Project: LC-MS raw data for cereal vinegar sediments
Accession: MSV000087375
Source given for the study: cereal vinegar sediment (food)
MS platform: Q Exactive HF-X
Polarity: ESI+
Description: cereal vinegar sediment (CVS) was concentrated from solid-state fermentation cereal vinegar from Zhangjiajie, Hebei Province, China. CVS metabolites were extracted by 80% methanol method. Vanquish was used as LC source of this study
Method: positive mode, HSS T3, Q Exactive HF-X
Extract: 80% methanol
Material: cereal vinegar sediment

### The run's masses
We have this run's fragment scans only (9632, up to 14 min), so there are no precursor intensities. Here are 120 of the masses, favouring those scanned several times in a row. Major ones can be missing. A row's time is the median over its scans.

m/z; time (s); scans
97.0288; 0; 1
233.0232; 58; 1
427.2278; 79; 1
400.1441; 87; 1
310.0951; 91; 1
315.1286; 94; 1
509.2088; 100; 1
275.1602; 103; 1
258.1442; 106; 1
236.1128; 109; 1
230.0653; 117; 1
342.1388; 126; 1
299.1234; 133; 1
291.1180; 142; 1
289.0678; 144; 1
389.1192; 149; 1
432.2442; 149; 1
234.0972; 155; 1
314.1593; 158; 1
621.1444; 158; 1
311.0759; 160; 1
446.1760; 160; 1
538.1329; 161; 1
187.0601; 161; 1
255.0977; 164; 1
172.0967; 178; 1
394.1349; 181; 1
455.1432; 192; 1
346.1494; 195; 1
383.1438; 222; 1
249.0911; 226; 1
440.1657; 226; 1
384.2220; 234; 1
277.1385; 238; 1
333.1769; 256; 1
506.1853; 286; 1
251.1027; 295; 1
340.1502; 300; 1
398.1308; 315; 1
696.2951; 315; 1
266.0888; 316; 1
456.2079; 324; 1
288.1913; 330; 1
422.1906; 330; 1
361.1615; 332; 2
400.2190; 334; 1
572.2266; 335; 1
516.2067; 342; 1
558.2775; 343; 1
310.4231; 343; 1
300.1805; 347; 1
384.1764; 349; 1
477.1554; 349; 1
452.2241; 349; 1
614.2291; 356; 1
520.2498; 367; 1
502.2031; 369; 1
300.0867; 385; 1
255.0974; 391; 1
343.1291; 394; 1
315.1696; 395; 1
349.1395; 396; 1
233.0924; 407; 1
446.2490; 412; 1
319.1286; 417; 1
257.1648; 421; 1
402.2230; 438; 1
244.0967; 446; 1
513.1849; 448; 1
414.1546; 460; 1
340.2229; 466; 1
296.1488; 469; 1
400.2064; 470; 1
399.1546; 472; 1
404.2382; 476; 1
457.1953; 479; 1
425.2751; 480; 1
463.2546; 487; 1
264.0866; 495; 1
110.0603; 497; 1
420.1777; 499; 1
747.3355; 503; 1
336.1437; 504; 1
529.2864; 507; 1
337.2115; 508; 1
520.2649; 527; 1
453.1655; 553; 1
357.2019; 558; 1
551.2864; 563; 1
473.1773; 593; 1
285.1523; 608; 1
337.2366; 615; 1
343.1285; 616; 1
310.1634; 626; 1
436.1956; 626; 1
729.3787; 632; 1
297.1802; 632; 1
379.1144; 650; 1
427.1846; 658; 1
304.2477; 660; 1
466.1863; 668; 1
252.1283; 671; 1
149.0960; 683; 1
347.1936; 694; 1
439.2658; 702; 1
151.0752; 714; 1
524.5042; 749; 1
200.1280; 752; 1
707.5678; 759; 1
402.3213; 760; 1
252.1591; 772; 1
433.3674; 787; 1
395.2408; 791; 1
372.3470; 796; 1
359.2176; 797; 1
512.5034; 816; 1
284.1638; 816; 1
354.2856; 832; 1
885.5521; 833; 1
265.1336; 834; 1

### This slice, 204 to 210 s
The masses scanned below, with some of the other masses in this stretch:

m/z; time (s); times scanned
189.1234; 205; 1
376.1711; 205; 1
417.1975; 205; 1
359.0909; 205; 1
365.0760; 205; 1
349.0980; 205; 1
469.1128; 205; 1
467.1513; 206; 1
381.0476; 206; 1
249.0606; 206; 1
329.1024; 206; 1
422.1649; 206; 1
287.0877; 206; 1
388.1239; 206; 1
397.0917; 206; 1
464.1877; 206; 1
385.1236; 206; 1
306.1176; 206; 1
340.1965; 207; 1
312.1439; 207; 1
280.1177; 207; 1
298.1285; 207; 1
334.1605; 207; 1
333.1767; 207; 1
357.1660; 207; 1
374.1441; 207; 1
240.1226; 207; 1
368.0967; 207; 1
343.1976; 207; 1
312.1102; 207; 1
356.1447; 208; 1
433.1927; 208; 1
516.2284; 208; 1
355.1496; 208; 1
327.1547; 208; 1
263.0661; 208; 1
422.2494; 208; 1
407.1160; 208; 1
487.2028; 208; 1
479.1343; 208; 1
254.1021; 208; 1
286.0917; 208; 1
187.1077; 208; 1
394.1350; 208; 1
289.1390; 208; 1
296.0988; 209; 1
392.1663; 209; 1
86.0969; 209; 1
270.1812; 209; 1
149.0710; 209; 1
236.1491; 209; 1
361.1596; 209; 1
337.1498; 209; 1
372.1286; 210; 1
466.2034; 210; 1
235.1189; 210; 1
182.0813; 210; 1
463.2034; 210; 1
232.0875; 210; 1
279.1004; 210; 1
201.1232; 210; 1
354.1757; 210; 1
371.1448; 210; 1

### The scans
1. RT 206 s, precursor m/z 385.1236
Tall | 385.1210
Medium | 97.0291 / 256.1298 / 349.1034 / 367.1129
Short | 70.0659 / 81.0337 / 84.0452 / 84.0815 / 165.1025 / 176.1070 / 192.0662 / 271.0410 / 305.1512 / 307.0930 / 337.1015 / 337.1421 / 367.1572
Losses from the precursor: 2 H2O to 349.1034. By mass alone: 97.0291 C5H5O2+, 84.0815 C5H10N+, 84.0452 C4H6NO+, 81.0337 C5H5O+, 70.0659 C4H8N+.

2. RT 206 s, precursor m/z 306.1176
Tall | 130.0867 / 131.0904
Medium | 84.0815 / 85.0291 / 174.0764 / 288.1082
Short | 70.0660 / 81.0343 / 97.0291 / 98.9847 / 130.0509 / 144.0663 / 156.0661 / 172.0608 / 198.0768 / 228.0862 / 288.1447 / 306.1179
Likely formula C12H19NO8 ([M+H]+, ion C12H20NO8+). Confidence 0.84.
Annotated peaks:
  m/z 70.0660 C4H8N+
  m/z 81.0343 C5H5O+
  m/z 84.0815 C5H10N+
  m/z 85.0291 C4H5O2+
  m/z 97.0291 C5H5O2+
  m/z 130.0509 C5H8NO3+
  m/z 130.0867 C6H12NO2+
  m/z 144.0663 C6H10NO3+
  m/z 156.0661 C7H10NO3+
  m/z 172.0608 C7H10NO4+
  m/z 174.0764 C7H12NO4+
  m/z 198.0768 C9H12NO4+
  m/z 288.1082 C12H18NO7+ loss of H2O
  m/z 306.1179 precursor

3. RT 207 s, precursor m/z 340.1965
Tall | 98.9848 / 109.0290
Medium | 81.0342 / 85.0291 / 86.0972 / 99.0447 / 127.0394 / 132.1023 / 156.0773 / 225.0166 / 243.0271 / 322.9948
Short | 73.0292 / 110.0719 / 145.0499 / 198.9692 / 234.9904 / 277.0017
By mass alone: 156.0773 C6H10N3O2+, 132.1023 C6H14NO2+, 127.0394 C6H7O3+, 110.0719 C5H8N3+, 109.0290 C6H5O2+, 99.0447 C5H7O2+, 86.0972 C5H12N+, 85.0291 C4H5O2+, 81.0342 C5H5O+, 73.0292 C3H5O2+.

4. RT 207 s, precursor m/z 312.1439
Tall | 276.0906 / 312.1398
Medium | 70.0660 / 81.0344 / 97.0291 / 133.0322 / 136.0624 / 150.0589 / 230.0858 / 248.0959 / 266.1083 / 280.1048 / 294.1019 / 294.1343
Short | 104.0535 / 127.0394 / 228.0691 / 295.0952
Losses from the precursor: H2O to 294.1343. By mass alone: 136.0624 C5H6N5+, 127.0394 C6H7O3+, 97.0291 C5H5O2+, 81.0344 C5H5O+, 70.0660 C4H8N+.

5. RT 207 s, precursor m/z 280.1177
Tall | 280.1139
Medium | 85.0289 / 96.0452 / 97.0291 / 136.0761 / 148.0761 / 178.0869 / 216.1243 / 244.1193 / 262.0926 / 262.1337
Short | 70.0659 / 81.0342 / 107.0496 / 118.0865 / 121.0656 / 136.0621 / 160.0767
Losses from the precursor: C5H8O4 to 148.0761. By mass alone: 136.0761 C8H10NO+, 136.0621 C5H6N5+, 121.0656 C8H9O+, 118.0865 C5H12NO2+, 107.0496 C7H7O+, 97.0291 C5H5O2+, 96.0452 C5H6NO+, 85.0289 C4H5O2+, 81.0342 C5H5O+, 70.0659 C4H8N+.

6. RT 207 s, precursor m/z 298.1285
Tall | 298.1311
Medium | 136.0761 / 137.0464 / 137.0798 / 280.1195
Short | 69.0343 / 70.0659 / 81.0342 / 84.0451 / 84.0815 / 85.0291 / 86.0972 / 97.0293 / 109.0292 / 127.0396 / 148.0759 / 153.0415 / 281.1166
Tentative composition C14H20NO6+. Confidence 0.83.
Annotated peaks:
  m/z 69.0343 C4H5O+
  m/z 70.0659 C4H8N+
  m/z 81.0342 C5H5O+
  m/z 84.0451 C4H6NO+
  m/z 84.0815 C5H10N+
  m/z 85.0291 C4H5O2+
  m/z 86.0972 C5H12N+
  m/z 97.0293 C5H5O2+
  m/z 109.0292 C6H5O2+
  m/z 127.0396 C6H7O3+
  m/z 136.0761 C8H10NO+
  m/z 148.0759 C9H10NO+
  m/z 280.1195 C14H18NO5+ loss of H2O
  m/z 298.1311 precursor

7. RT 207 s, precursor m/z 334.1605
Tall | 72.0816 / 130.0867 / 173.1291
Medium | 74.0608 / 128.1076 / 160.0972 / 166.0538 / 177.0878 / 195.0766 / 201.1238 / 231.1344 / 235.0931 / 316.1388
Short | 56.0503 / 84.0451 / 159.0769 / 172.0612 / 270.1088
Tentative composition C13H24N3O7+. Another ion of the same compound would help confirm this. Confidence 0.75.
Annotated peaks:
  m/z 56.0503 C3H6N+
  m/z 72.0816 C4H10N+
  m/z 74.0608 C3H8NO+
  m/z 84.0451 C4H6NO+
  m/z 128.1076 C7H14NO+
  m/z 130.0867 C6H12NO2+
  m/z 159.0769 C6H11N2O3+
  m/z 160.0972 C7H14NO3+
  m/z 166.0538 C11H6N2+•
  m/z 172.0612 C7H10NO4+
  m/z 173.1291 C8H17N2O2+
  m/z 177.0878 C6H13N2O4+
  m/z 201.1238 C9H17N2O3+
  m/z 231.1344 C10H19N2O4+
  m/z 235.0931 C8H15N2O6+ loss of C5H9NO
  m/z 270.1088 C11H16N3O5+

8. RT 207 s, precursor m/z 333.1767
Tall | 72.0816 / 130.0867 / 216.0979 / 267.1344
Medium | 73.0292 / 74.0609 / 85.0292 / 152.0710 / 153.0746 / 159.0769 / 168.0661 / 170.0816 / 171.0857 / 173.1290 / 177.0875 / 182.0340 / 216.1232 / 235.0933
By mass alone: 173.1290 C8H17N2O2+, 170.0816 C8H12NO3+, 168.0661 C8H10NO3+, 159.0769 C6H11N2O3+, 152.0710 C8H10NO2+, 130.0867 C6H12NO2+, 85.0292 C4H5O2+, 74.0609 C3H8NO+, 73.0292 C3H5O2+, 72.0816 C4H10N+.

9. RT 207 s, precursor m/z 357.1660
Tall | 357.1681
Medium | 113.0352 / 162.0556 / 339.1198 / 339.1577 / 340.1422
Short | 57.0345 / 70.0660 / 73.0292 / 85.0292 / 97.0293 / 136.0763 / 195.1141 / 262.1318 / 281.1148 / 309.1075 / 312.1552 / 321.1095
Tentative composition C16H25N2O7+. Confidence 0.72.
Annotated peaks:
  m/z 57.0345 C3H5O+
  m/z 70.0660 C4H8N+
  m/z 73.0292 C3H5O2+
  m/z 85.0292 C4H5O2+
  m/z 97.0293 C5H5O2+
  m/z 113.0352 C4H5N2O2+
  m/z 136.0763 C8H10NO+
  m/z 162.0556 C9H8NO2+
  m/z 195.1141 C10H15N2O2+
  m/z 262.1318 C14H18N2O3+•
  m/z 281.1148 C13H17N2O5+ loss of C3H8O2
  m/z 339.1577 C16H23N2O6+ loss of H2O
  m/z 357.1681 precursor

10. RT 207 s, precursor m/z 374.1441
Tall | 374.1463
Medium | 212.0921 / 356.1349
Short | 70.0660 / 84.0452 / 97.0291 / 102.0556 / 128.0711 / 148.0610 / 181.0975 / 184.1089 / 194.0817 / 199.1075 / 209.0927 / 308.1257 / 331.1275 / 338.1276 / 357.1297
Tentative composition C16H24NO9+. Confidence 0.52.
Annotated peaks:
  m/z 70.0660 C4H8N+
  m/z 84.0452 C4H6NO+
  m/z 97.0291 C5H5O2+
  m/z 102.0556 C4H8NO2+
  m/z 128.0711 C6H10NO2+
  m/z 148.0610 C5H10NO4+
  m/z 194.0817 C10H12NO3+
  m/z 212.0921 C10H14NO4+
  m/z 331.1275 C14H21NO8+•
  m/z 356.1349 C16H22NO8+ loss of H2O
  m/z 374.1463 precursor

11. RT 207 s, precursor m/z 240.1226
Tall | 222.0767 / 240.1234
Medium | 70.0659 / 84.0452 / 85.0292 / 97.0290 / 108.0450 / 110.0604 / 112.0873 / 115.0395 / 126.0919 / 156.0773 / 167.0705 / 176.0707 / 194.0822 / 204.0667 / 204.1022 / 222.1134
Tentative composition C12H18NO4+. Confidence 0.52.
Annotated peaks:
  m/z 70.0659 C4H8N+
  m/z 84.0452 C4H6NO+
  m/z 85.0292 C4H5O2+
  m/z 97.0290 C5H5O2+
  m/z 108.0450 C6H6NO+
  m/z 110.0604 C6H8NO+
  m/z 115.0395 C5H7O3+
  m/z 126.0919 C7H12NO+
  m/z 167.0705 C9H11O3+ loss of C3H7NO
  m/z 176.0707 C10H10NO2+
  m/z 194.0822 C10H12NO3+ loss of C2H6O
  m/z 204.1022 C12H14NO2+ loss of 2 H2O
  m/z 222.1134 C12H16NO3+ loss of H2O
  m/z 240.1234 precursor

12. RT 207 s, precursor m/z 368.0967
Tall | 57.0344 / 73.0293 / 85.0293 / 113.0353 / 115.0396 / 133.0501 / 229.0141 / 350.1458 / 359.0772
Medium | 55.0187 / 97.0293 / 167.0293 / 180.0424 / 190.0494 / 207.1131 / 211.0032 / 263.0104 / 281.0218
Tentative composition C16H18NO9+. Confidence 0.56.
Annotated peaks:
  m/z 55.0187 C3H3O+
  m/z 57.0344 C3H5O+
  m/z 73.0293 C3H5O2+
  m/z 85.0293 C4H5O2+
  m/z 97.0293 C5H5O2+
  m/z 115.0396 C5H7O3+
  m/z 133.0501 C5H9O4+
  m/z 180.0424 C9H8O4+•

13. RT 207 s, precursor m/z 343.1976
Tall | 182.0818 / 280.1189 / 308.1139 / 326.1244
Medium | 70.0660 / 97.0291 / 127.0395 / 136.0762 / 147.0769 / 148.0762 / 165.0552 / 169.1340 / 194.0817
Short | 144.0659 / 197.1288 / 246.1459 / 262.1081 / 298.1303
By mass alone: 169.1340 C9H17N2O+, 147.0769 C5H11N2O3+, 144.0659 C6H10NO3+, 136.0762 C8H10NO+, 127.0395 C6H7O3+, 97.0291 C5H5O2+, 70.0660 C4H8N+.

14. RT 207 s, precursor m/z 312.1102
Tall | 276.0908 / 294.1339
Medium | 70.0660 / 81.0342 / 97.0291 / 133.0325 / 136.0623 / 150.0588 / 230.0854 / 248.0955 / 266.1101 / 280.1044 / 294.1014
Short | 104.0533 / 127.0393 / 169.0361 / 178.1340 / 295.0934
Likely metal adduct ion. Confidence 0.51.

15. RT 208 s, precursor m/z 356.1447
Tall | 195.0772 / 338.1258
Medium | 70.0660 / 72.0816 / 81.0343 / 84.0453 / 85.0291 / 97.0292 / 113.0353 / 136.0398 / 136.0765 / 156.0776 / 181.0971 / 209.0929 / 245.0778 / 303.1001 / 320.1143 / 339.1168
By mass alone: 156.0776 C6H10N3O2+, 136.0765 C8H10NO+, 113.0353 C4H5N2O2+, 97.0292 C5H5O2+, 85.0291 C4H5O2+, 81.0343 C5H5O+, 72.0816 C4H10N+.

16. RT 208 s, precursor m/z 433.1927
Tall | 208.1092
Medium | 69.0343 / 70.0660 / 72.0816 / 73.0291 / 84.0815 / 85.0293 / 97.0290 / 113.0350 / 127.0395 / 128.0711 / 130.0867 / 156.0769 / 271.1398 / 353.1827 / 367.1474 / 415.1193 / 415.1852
Tentative composition C17H29N4O9+. Confidence 0.56.
Annotated peaks:
  m/z 69.0343 C4H5O+
  m/z 70.0660 C4H8N+
  m/z 72.0816 C4H10N+
  m/z 73.0291 C3H5O2+
  m/z 84.0815 C5H10N+
  m/z 85.0293 C4H5O2+
  m/z 97.0290 C5H5O2+
  m/z 113.0350 C4H5N2O2+
  m/z 127.0395 C6H7O3+
  m/z 128.0711 C6H10NO2+
  m/z 130.0867 C6H12NO2+
  m/z 156.0769 C6H10N3O2+
  m/z 208.1092 C10H14N3O2+
  m/z 271.1398 C10H23O8+
  m/z 367.1474 C12H23N4O9+ loss of C5H6
  m/z 415.1852 C17H27N4O8+ loss of H2O

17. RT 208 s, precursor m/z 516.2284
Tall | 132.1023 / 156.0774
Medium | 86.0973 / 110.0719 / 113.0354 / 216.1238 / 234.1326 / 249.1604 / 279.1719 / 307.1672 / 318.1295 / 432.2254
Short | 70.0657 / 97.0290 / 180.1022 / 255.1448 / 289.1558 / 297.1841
Tentative composition C20H38NO14+. This scan alone may not settle the call.

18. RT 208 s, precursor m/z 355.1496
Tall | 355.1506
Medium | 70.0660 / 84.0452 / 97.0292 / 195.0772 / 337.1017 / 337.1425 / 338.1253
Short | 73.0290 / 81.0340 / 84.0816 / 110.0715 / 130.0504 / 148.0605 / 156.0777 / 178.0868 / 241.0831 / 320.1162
Likely formula C16H22N2O7 ([M+H]+, ion C16H23N2O7+). Confidence 0.74.
Annotated peaks:
  m/z 70.0660 C4H8N+
  m/z 73.0290 C3H5O2+
  m/z 81.0340 C5H5O+
  m/z 84.0452 C4H6NO+
  m/z 84.0816 C5H10N+
  m/z 97.0292 C5H5O2+
  m/z 130.0504 C5H8NO3+
  m/z 148.0605 C5H10NO4+
  m/z 178.0868 C10H12NO2+
  m/z 195.0772 C9H11N2O3+
  m/z 241.0831 C10H13N2O5+
  m/z 338.1253 C16H20NO7+ loss of NH3
  m/z 355.1506 precursor

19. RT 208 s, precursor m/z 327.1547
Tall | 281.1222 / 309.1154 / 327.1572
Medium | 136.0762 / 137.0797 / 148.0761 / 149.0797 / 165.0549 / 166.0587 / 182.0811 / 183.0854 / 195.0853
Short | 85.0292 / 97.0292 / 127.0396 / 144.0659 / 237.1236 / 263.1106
Tentative composition C15H23N2O6+. Another ion of the same compound would help confirm this.

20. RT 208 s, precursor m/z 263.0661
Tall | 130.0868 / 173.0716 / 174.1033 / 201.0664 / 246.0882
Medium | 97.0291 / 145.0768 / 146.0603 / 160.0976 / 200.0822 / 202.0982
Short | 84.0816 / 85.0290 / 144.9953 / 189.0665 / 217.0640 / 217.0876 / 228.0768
By mass alone: 146.0603 C9H8NO+, 145.0768 C9H9N2+, 97.0291 C5H5O2+, 85.0290 C4H5O2+, 84.0816 C5H10N+.

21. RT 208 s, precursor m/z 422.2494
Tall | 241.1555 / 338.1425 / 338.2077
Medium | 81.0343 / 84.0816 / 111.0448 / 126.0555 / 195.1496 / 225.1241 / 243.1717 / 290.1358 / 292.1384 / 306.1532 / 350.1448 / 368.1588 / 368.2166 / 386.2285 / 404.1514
Likely formula C18H35N3O8 ([M+H]+, ion C18H36N3O8+).

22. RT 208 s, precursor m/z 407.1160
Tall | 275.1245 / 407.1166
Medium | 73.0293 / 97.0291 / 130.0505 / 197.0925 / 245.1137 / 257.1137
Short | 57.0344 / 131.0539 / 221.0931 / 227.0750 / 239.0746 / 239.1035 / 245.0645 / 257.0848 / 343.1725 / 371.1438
By mass alone: 130.0505 C5H8NO3+, 97.0291 C5H5O2+, 73.0293 C3H5O2+.

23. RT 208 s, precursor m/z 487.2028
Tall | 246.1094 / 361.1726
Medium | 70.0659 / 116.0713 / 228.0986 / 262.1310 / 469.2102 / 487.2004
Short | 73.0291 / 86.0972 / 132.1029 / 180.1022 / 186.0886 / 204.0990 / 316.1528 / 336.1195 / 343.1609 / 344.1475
By mass alone: 132.1029 C6H14NO2+, 116.0713 C5H10NO2+, 86.0972 C5H12N+, 73.0291 C3H5O2+, 70.0659 C4H8N+. Tentative formulas, best first: C20H31N4O10+, score 0.12.

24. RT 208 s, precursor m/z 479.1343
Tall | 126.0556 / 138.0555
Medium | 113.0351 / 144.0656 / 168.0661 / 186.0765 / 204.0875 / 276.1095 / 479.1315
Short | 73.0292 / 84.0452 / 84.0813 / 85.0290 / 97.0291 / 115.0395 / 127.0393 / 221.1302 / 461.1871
By mass alone: 168.0661 C8H10NO3+, 138.0555 C7H8NO2+, 127.0393 C6H7O3+, 126.0556 C6H8NO2+, 115.0395 C5H7O3+, 113.0351 C4H5N2O2+, 97.0291 C5H5O2+, 85.0290 C4H5O2+, 84.0452 C4H6NO+, 73.0292 C3H5O2+.

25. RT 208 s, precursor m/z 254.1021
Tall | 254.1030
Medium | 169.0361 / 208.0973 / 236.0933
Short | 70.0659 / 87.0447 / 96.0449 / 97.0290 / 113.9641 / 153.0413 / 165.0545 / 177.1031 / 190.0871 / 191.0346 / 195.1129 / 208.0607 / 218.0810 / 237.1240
Tentative composition C12H16NO5+. Confidence 0.82.
Annotated peaks:
  m/z 70.0659 C4H8N+
  m/z 87.0447 C4H7O2+
  m/z 96.0449 C5H6NO+
  m/z 97.0290 C5H5O2+
  m/z 165.0545 C9H9O3+ loss of C3H7NO2
  m/z 190.0871 C11H12NO2+ loss of CH2O2 + H2O
  m/z 191.0346 C10H7O4+
  m/z 208.0607 C10H10NO4+ loss of C2H6O
  m/z 208.0973 C11H14NO3+ loss of CH2O2
  m/z 236.0933 C12H14NO4+ loss of H2O
  m/z 254.1030 precursor

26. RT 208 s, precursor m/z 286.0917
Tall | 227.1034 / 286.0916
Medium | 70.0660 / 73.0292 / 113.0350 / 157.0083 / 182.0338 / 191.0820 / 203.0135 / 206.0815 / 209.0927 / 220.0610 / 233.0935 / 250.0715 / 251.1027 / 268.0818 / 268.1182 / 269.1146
Reads as calcium adduct ion (CaC7H19N4O4Na+). Confidence 0.54.

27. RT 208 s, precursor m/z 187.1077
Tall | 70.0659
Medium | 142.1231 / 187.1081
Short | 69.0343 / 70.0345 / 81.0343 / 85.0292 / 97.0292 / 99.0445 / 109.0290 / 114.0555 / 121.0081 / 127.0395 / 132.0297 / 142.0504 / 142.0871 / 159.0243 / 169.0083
Likely formula C8H14N2O3 ([M+H]+, ion C8H15N2O3+). Confidence 0.91. Class: Carboxylic acids and derivatives.
Possible structures for C8H14N2O3 [M+H]+ (probability):
  Alanyl-proline, CC(N)C(=O)N1CCCC1C(=O)O: 0.17
  Methyl prolylglycinate, COC(=O)CNC(=O)C1CCCN1: 0.09
  none of these: 0.74
Annotated peaks:
  m/z 70.0659 C4H8N+
  m/z 81.0343 C5H5O+
  m/z 187.1081 precursor

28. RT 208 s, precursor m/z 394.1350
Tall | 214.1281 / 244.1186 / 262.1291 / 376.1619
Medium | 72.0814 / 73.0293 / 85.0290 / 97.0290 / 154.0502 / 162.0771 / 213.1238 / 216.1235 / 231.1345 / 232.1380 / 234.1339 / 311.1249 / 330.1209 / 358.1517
Tentative composition C15H24NO11+. Confidence 0.52.
Annotated peaks:
  m/z 72.0814 C4H10N+
  m/z 73.0293 C3H5O2+
  m/z 85.0290 C4H5O2+
  m/z 97.0290 C5H5O2+
  m/z 154.0502 C7H8NO3+
  m/z 162.0771 C6H12NO4+
  m/z 216.1235 C10H18NO4+
  m/z 234.1339 C10H20NO5+
  m/z 244.1186 C11H18NO5+
  m/z 262.1291 C11H20NO6+
  m/z 330.1209 C14H20NO8+ loss of CH2O2 + H2O

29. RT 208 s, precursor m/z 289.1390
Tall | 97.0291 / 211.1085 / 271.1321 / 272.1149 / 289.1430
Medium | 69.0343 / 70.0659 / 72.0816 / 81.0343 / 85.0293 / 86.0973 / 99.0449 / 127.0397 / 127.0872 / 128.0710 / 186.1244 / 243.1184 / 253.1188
Losses from the precursor: NH3 to 272.1149, 2 H2O to 253.1188, C6H10O5 to 127.0872. By mass alone: 128.0710 C6H10NO2+, 127.0872 C6H11N2O+, 127.0397 C6H7O3+, 99.0449 C5H7O2+, 97.0291 C5H5O2+, 86.0973 C5H12N+, 85.0293 C4H5O2+, 81.0343 C5H5O+, 72.0816 C4H10N+, 70.0659 C4H8N+, 69.0343 C4H5O+.

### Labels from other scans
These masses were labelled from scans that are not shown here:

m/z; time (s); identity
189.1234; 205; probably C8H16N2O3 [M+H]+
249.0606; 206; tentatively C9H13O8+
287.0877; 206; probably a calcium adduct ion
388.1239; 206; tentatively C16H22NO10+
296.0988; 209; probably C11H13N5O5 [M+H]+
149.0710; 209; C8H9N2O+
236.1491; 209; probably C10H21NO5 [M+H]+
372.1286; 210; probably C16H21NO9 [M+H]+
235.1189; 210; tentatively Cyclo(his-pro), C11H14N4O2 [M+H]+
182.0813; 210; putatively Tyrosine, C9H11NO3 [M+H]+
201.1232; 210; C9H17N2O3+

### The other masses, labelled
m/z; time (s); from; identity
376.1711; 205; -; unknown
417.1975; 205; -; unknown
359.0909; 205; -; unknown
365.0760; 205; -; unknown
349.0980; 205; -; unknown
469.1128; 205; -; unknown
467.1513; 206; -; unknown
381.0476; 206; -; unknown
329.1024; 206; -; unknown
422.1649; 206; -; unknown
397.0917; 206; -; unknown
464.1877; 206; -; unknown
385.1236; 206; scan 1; unknown
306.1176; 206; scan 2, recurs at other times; probably C12H19NO8 [M+H]+ (perhaps background, or a peak's tail)
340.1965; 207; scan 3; unknown
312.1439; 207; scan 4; unknown
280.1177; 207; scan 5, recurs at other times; unknown (perhaps background, or a peak's tail)
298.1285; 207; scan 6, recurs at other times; tentatively C14H20NO6+ (perhaps background, or a peak's tail)
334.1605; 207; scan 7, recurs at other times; tentatively C13H24N3O7+ (perhaps background, or a peak's tail)
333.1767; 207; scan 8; unknown
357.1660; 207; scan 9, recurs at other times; tentatively C16H25N2O7+ (perhaps background, or a peak's tail)
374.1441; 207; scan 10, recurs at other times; tentatively C16H24NO9+ (perhaps background, or a peak's tail)
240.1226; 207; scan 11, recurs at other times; tentatively C12H18NO4+ (perhaps background, or a peak's tail)
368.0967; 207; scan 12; tentatively C16H18NO9+
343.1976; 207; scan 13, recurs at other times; unknown (perhaps background, or a peak's tail)
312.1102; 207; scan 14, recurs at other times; probably a metal adduct ion (perhaps background, or a peak's tail)
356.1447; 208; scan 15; unknown
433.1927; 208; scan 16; tentatively C17H29N4O9+
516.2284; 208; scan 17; tentatively C20H38NO14+
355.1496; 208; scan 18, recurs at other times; probably C16H22N2O7 [M+H]+ (perhaps background, or a peak's tail)
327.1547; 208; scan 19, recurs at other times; tentatively C15H23N2O6+ (perhaps background, or a peak's tail)
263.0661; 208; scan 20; unknown
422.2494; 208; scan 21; probably C18H35N3O8 [M+H]+
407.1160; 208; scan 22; unknown
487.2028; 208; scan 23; unknown
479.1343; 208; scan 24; unknown
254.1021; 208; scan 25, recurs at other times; tentatively C12H16NO5+ (perhaps background, or a peak's tail)
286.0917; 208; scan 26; probably a calcium adduct ion
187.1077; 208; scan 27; probably C8H14N2O3 [M+H]+
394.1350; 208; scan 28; tentatively C15H24NO11+
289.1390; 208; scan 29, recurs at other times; unknown (perhaps background, or a peak's tail)
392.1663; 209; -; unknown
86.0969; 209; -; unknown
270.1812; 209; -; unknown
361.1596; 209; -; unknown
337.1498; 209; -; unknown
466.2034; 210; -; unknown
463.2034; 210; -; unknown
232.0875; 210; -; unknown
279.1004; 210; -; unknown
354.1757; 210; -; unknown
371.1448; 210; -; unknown